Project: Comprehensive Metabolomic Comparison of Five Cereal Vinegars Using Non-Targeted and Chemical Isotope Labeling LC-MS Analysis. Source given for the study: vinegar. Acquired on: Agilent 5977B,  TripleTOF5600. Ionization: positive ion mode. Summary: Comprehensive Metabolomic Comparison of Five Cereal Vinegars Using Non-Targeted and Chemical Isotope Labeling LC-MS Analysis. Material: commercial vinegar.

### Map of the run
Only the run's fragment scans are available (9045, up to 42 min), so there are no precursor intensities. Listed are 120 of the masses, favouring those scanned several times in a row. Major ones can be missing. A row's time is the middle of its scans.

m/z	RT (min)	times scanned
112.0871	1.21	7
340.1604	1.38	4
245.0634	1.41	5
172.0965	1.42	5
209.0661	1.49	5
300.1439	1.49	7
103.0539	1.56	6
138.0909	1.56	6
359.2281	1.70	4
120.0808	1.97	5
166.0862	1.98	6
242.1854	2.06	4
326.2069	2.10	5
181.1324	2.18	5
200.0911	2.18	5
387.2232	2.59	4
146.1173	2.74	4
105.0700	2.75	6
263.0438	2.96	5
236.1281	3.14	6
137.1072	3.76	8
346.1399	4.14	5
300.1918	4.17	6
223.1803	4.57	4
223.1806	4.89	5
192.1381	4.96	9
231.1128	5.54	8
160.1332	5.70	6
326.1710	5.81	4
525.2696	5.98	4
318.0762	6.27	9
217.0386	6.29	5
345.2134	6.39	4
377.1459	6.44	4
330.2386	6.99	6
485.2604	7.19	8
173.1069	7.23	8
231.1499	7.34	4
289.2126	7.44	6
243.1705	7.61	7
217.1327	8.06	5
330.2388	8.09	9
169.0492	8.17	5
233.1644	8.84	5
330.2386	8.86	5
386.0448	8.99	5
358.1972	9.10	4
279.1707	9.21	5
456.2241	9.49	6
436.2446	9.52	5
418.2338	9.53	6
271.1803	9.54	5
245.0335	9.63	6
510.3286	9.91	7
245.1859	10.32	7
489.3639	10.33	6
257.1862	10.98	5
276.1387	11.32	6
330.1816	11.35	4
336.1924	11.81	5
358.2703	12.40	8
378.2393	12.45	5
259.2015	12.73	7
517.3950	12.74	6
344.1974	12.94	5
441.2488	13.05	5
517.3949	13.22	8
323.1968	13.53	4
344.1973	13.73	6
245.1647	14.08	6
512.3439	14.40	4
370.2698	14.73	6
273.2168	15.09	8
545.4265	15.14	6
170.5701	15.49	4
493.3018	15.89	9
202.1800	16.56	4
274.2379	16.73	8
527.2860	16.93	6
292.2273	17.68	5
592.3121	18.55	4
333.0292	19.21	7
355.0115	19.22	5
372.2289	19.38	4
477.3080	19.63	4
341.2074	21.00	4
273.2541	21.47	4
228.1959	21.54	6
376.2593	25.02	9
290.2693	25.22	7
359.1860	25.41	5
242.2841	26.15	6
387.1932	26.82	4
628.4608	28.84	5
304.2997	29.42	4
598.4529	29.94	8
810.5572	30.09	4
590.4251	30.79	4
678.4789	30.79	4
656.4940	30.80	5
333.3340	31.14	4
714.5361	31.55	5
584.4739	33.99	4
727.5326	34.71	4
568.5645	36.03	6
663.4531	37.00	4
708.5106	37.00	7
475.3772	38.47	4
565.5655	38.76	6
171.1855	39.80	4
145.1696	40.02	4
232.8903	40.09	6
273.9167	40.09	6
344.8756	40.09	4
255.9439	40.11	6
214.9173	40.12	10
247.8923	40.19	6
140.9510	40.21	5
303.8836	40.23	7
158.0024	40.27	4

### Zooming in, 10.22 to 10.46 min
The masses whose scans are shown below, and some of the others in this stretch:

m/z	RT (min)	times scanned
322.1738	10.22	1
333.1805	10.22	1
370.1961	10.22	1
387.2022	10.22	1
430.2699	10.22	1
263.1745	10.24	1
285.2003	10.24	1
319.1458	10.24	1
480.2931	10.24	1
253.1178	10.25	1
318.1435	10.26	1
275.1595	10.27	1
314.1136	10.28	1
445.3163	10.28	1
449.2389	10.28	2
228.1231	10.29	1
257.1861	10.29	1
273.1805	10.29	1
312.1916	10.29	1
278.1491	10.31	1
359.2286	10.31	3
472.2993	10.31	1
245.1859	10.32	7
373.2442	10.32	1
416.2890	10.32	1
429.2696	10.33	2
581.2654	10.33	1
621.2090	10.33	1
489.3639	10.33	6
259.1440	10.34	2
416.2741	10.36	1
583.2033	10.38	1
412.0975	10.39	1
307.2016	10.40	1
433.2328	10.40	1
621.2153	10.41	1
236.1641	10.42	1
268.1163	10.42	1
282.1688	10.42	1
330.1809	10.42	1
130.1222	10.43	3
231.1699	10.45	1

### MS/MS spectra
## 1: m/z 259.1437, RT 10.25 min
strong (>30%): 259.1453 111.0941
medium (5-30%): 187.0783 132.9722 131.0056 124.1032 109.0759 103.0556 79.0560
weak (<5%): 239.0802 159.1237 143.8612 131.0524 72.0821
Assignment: Likely formula C15H18N2O2 ([M+H]+, ion C15H19N2O2+).

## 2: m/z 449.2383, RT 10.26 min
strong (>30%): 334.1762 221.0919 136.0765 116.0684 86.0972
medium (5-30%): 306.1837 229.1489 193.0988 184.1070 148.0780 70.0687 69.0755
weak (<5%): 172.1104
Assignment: Likely formula C22H32N4O6 ([M+H]+, ion C22H33N4O6+).
Fragment ions:
m/z 86.0972 C5H12N+
m/z 136.0765 C8H10NO+
m/z 193.0988 C10H13N2O2+
m/z 221.0919 C11H13N2O3+
m/z 334.1762 C17H24N3O4+

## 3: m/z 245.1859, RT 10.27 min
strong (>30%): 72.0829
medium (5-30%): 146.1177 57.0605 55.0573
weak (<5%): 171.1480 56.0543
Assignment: The ion is C12H25N2O3+. This scan alone may not settle the call. Some main peaks are unassigned, so the spectrum may be mixed.

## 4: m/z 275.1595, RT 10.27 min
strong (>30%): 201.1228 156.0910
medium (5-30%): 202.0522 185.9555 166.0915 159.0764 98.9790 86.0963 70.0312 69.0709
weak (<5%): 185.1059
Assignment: Likely formula C12H22N2O5 ([M+H]+, ion C12H23N2O5+).
Fragment ions:
m/z 69.0709 C5H9+
m/z 86.0963 C5H12N+
m/z 159.0764 C6H11N2O3+
m/z 201.1228 C9H17N2O3+
Ranked candidates for C12H22N2O5 [M+H]+:
CCC(=O)OCC(NC(=O)C(N)CC(=O)O)C(C)C, p=0.34
CCCC(COC(=O)CC)NC(=O)C(N)CC(=O)O, p=0.16
something else, p=0.50

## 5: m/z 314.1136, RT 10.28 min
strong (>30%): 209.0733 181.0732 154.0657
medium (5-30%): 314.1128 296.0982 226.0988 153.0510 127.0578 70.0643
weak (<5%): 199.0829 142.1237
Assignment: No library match. Candidate ion formulas, none certain: C14H21NO5P+ 0.16. By mass alone: 70.0643 C4H8N+.

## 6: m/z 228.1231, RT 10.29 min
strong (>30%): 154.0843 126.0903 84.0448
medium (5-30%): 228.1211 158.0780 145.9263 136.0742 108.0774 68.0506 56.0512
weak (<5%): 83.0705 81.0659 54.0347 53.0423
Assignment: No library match. Formula: undetermined. By mass alone: 84.0448 C4H6NO+, 68.0506 C4H6N+. Often a marker: 84.0448 (glutamate or glutamine fragment); isomers are possible.

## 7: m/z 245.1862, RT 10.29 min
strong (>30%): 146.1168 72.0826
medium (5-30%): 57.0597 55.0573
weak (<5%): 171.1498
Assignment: The ion is C12H25N2O3+. This scan alone may not settle the call. Some main peaks are unassigned, so the spectrum may be mixed.

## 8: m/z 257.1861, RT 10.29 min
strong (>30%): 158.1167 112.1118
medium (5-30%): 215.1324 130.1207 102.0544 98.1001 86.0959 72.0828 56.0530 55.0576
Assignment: Likely formula C13H24N2O3 ([M+H]+, ion C13H25N2O3+). Class: Carboxylic acids and derivatives.
Fragment ions:
m/z 86.0959 C5H12N+
m/z 102.0544 C4H8NO2+
m/z 112.1118 C7H14N+
m/z 158.1167 C8H16NO2+
Ranked candidates for C13H24N2O3 [M+H]+:
CC(C)CC(NC(C)C(=O)N1CCCC1)C(=O)O, p=0.45
something else, p=0.55

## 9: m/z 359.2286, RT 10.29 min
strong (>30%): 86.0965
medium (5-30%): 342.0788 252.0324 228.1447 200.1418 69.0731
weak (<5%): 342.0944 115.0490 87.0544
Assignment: Likely formula C16H30N4O5 ([M+H]+, ion C16H31N4O5+). This scan alone may not settle the call.
Fragment ions:
m/z 86.0965 C5H12N+
Ranked candidates for C16H30N4O5 [M+H]+:
Leu-Asn-Ile, CCC(C)C(NC(=O)C(CC(N)=O)NC(=O)C(N)CC(C)C)C(=O)O, p=0.14
Ile-Asn-Ile, CCC(C)C(N)C(=O)NC(CC(N)=O)C(=O)NC(C(=O)O)C(C)CC, p=0.09
Ile-Asn-Leu, CCC(C)C(N)C(=O)NC(CC(N)=O)C(=O)NC(CC(C)C)C(=O)O, p=0.05
Leu-Asn-Leu, CC(C)CC(N)C(=O)NC(CC(N)=O)C(=O)NC(CC(C)C)C(=O)O, p=0.05
something else, p=0.67

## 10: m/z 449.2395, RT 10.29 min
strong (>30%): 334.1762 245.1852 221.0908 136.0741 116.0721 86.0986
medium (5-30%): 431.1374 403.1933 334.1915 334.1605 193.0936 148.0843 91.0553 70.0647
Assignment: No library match. Formula: undetermined. By mass alone: 91.0553 C7H7+, 70.0647 C4H8N+.

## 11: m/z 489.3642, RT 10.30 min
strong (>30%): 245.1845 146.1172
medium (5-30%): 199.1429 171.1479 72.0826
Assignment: Tentative composition C24H49N4O6+. This ion alone may not settle the call.

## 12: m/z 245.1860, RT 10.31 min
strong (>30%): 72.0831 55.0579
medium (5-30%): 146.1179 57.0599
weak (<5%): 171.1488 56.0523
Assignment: The ion is C12H25N2O3+. This scan alone may not settle the call. Some main peaks are unassigned, so the spectrum may be mixed.

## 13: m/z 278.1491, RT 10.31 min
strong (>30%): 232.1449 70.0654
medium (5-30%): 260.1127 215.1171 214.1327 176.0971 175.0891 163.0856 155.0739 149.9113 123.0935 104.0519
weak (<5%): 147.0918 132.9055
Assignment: Likely formula C14H19N3O3 ([M+H]+, ion C14H20N3O3+).
Fragment ions:
m/z 70.0654 C4H8N+
m/z 215.1171 C13H15N2O+
m/z 232.1449 C13H18N3O+

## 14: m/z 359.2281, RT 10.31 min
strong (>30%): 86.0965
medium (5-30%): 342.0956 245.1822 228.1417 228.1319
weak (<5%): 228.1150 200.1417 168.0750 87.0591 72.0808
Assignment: Tentatively Leu-Asn-Ile, CCC(C)C(NC(=O)C(CC(N)=O)NC(=O)C(N)CC(C)C)C(=O)O or a related isomer (C16H30N4O5, [M+H]+). This scan alone may not settle the call.
Fragment ions:
m/z 86.0965 C5H12N+
Ranked candidates for C16H30N4O5 [M+H]+:
Leu-Asn-Ile, CCC(C)C(NC(=O)C(CC(N)=O)NC(=O)C(N)CC(C)C)C(=O)O, p=0.14
Ile-Asn-Ile, CCC(C)C(N)C(=O)NC(CC(N)=O)C(=O)NC(C(=O)O)C(C)CC, p=0.09
Ile-Asn-Leu, CCC(C)C(N)C(=O)NC(CC(N)=O)C(=O)NC(CC(C)C)C(=O)O, p=0.05
Leu-Asn-Leu, CC(C)CC(N)C(=O)NC(CC(N)=O)C(=O)NC(CC(C)C)C(=O)O, p=0.05
something else, p=0.67

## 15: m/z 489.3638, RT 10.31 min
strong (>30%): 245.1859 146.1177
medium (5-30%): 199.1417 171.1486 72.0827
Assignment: The ion is C24H49N4O6+.
Fragment ions:
m/z 146.1177 C7H16NO2+
m/z 171.1486 C9H19N2O+
m/z 245.1859 C12H25N2O3+

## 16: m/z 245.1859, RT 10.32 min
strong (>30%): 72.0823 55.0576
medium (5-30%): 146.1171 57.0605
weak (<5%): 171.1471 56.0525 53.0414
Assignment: The ion is C12H25N2O3+. This scan alone may not settle the call.

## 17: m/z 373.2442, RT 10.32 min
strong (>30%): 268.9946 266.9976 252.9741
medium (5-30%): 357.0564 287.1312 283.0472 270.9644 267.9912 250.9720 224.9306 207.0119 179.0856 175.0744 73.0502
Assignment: Tentative composition C17H33N4O5+. This scan alone may not settle the call. Some main peaks are unassigned, so the spectrum may be mixed.

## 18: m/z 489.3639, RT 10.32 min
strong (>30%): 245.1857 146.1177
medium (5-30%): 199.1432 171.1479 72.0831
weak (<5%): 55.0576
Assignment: The ion is C24H49N4O6+.
Fragment ions:
m/z 146.1177 C7H16NO2+
m/z 199.1432 C10H19N2O2+
m/z 245.1857 C12H25N2O3+

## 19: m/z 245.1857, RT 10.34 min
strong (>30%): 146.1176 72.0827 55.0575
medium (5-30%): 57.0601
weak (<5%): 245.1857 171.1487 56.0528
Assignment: The ion is C12H25N2O3+. This scan alone may not settle the call. Some main peaks are unassigned, so the spectrum may be mixed.

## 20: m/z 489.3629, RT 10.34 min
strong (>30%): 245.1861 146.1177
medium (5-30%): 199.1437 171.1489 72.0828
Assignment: The ion is C24H49N4O6+.
Fragment ions:
m/z 146.1177 C7H16NO2+
m/z 171.1489 C9H19N2O+
m/z 199.1437 C10H19N2O2+
m/z 245.1861 C12H25N2O3+

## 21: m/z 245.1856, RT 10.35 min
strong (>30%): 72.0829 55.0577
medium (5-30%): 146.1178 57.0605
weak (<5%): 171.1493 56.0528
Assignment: The ion is C12H25N2O3+. This scan alone may not settle the call. Some main peaks are unassigned, so the spectrum may be mixed.

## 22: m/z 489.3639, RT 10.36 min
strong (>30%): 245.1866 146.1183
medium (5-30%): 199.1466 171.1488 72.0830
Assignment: The ion is C24H49N4O6+. Class: Carboxylic acids and derivatives.
Fragment ions:
m/z 146.1183 C7H16NO2+
m/z 171.1488 C9H19N2O+
m/z 245.1866 C12H25N2O3+

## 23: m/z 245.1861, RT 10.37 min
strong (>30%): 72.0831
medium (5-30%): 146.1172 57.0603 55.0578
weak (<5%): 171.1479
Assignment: Tentative composition C12H25N2O3+. This scan alone may not settle the call. Some main peaks are unassigned, so the spectrum may be mixed.

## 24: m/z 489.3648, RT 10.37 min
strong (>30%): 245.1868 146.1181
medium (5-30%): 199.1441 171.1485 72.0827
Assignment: The ion is C24H49N4O6+. Class: Carboxylic acids and derivatives.
Fragment ions:
m/z 146.1181 C7H16NO2+
m/z 171.1485 C9H19N2O+
m/z 199.1441 C10H19N2O2+
m/z 245.1868 C12H25N2O3+

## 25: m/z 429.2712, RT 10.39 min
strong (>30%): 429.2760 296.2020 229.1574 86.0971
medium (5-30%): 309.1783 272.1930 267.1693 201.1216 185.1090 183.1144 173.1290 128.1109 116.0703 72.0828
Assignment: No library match. Formula: undetermined. By mass alone: 116.0703 C5H10NO2+, 86.0971 C5H12N+. Often a marker: 86.0971 (leucine or isoleucine immonium); isomers are possible.

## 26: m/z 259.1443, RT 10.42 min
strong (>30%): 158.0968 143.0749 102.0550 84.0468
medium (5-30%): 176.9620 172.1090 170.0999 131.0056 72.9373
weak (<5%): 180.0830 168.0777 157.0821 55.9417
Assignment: Likely formula C15H18N2O2 ([M+H]+, ion C15H19N2O2+).
Fragment ions:
m/z 102.0550 C4H8NO2+
m/z 158.0968 C11H12N+
Ranked candidates for C15H18N2O2 [M+H]+:
CCOC(=O)C1Cc2c([nH]c3ccccc23)C(C)N1, p=0.14
something else, p=0.86

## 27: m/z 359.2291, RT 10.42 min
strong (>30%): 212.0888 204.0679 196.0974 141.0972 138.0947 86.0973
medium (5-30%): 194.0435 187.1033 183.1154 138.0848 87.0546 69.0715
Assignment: The ion is C16H31N4O5+. This scan alone may not settle the call.

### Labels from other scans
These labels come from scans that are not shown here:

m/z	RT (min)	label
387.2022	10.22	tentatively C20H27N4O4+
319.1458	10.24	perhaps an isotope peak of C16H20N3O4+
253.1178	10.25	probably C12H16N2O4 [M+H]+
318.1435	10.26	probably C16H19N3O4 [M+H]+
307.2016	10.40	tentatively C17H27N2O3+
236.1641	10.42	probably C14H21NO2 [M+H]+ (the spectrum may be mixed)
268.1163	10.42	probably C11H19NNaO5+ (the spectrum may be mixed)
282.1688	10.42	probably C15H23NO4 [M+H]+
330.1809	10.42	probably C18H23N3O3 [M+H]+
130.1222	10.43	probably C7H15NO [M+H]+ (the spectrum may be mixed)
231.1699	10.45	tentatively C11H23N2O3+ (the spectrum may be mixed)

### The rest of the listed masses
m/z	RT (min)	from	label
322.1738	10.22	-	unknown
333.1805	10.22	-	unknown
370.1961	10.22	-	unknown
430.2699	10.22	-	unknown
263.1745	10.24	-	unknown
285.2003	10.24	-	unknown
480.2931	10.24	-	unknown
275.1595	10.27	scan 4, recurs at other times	probably C12H22N2O5 [M+H]+ (perhaps background, or a peak's tail)
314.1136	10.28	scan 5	unknown
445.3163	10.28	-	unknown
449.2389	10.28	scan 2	probably C22H32N4O6 [M+H]+
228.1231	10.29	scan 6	unknown
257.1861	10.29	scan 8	probably C13H24N2O3 [M+H]+
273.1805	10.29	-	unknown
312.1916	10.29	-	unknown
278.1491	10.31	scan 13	probably C14H19N3O3 [M+H]+
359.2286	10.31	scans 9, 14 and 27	tentatively Leu-Asn-Ile or an isomer, C16H30N4O5 [M+H]+
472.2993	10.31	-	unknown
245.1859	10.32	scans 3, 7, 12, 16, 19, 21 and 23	probably C12H25N2O3+ (the spectrum may be mixed)
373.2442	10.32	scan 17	tentatively C17H33N4O5+ (the spectrum may be mixed)
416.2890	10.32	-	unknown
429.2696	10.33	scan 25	unknown
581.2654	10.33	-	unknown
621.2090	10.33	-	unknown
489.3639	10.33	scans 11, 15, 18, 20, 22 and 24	tentatively C24H49N4O6+
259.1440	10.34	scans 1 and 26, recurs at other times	probably C15H18N2O2 [M+H]+ (perhaps background, or a peak's tail)
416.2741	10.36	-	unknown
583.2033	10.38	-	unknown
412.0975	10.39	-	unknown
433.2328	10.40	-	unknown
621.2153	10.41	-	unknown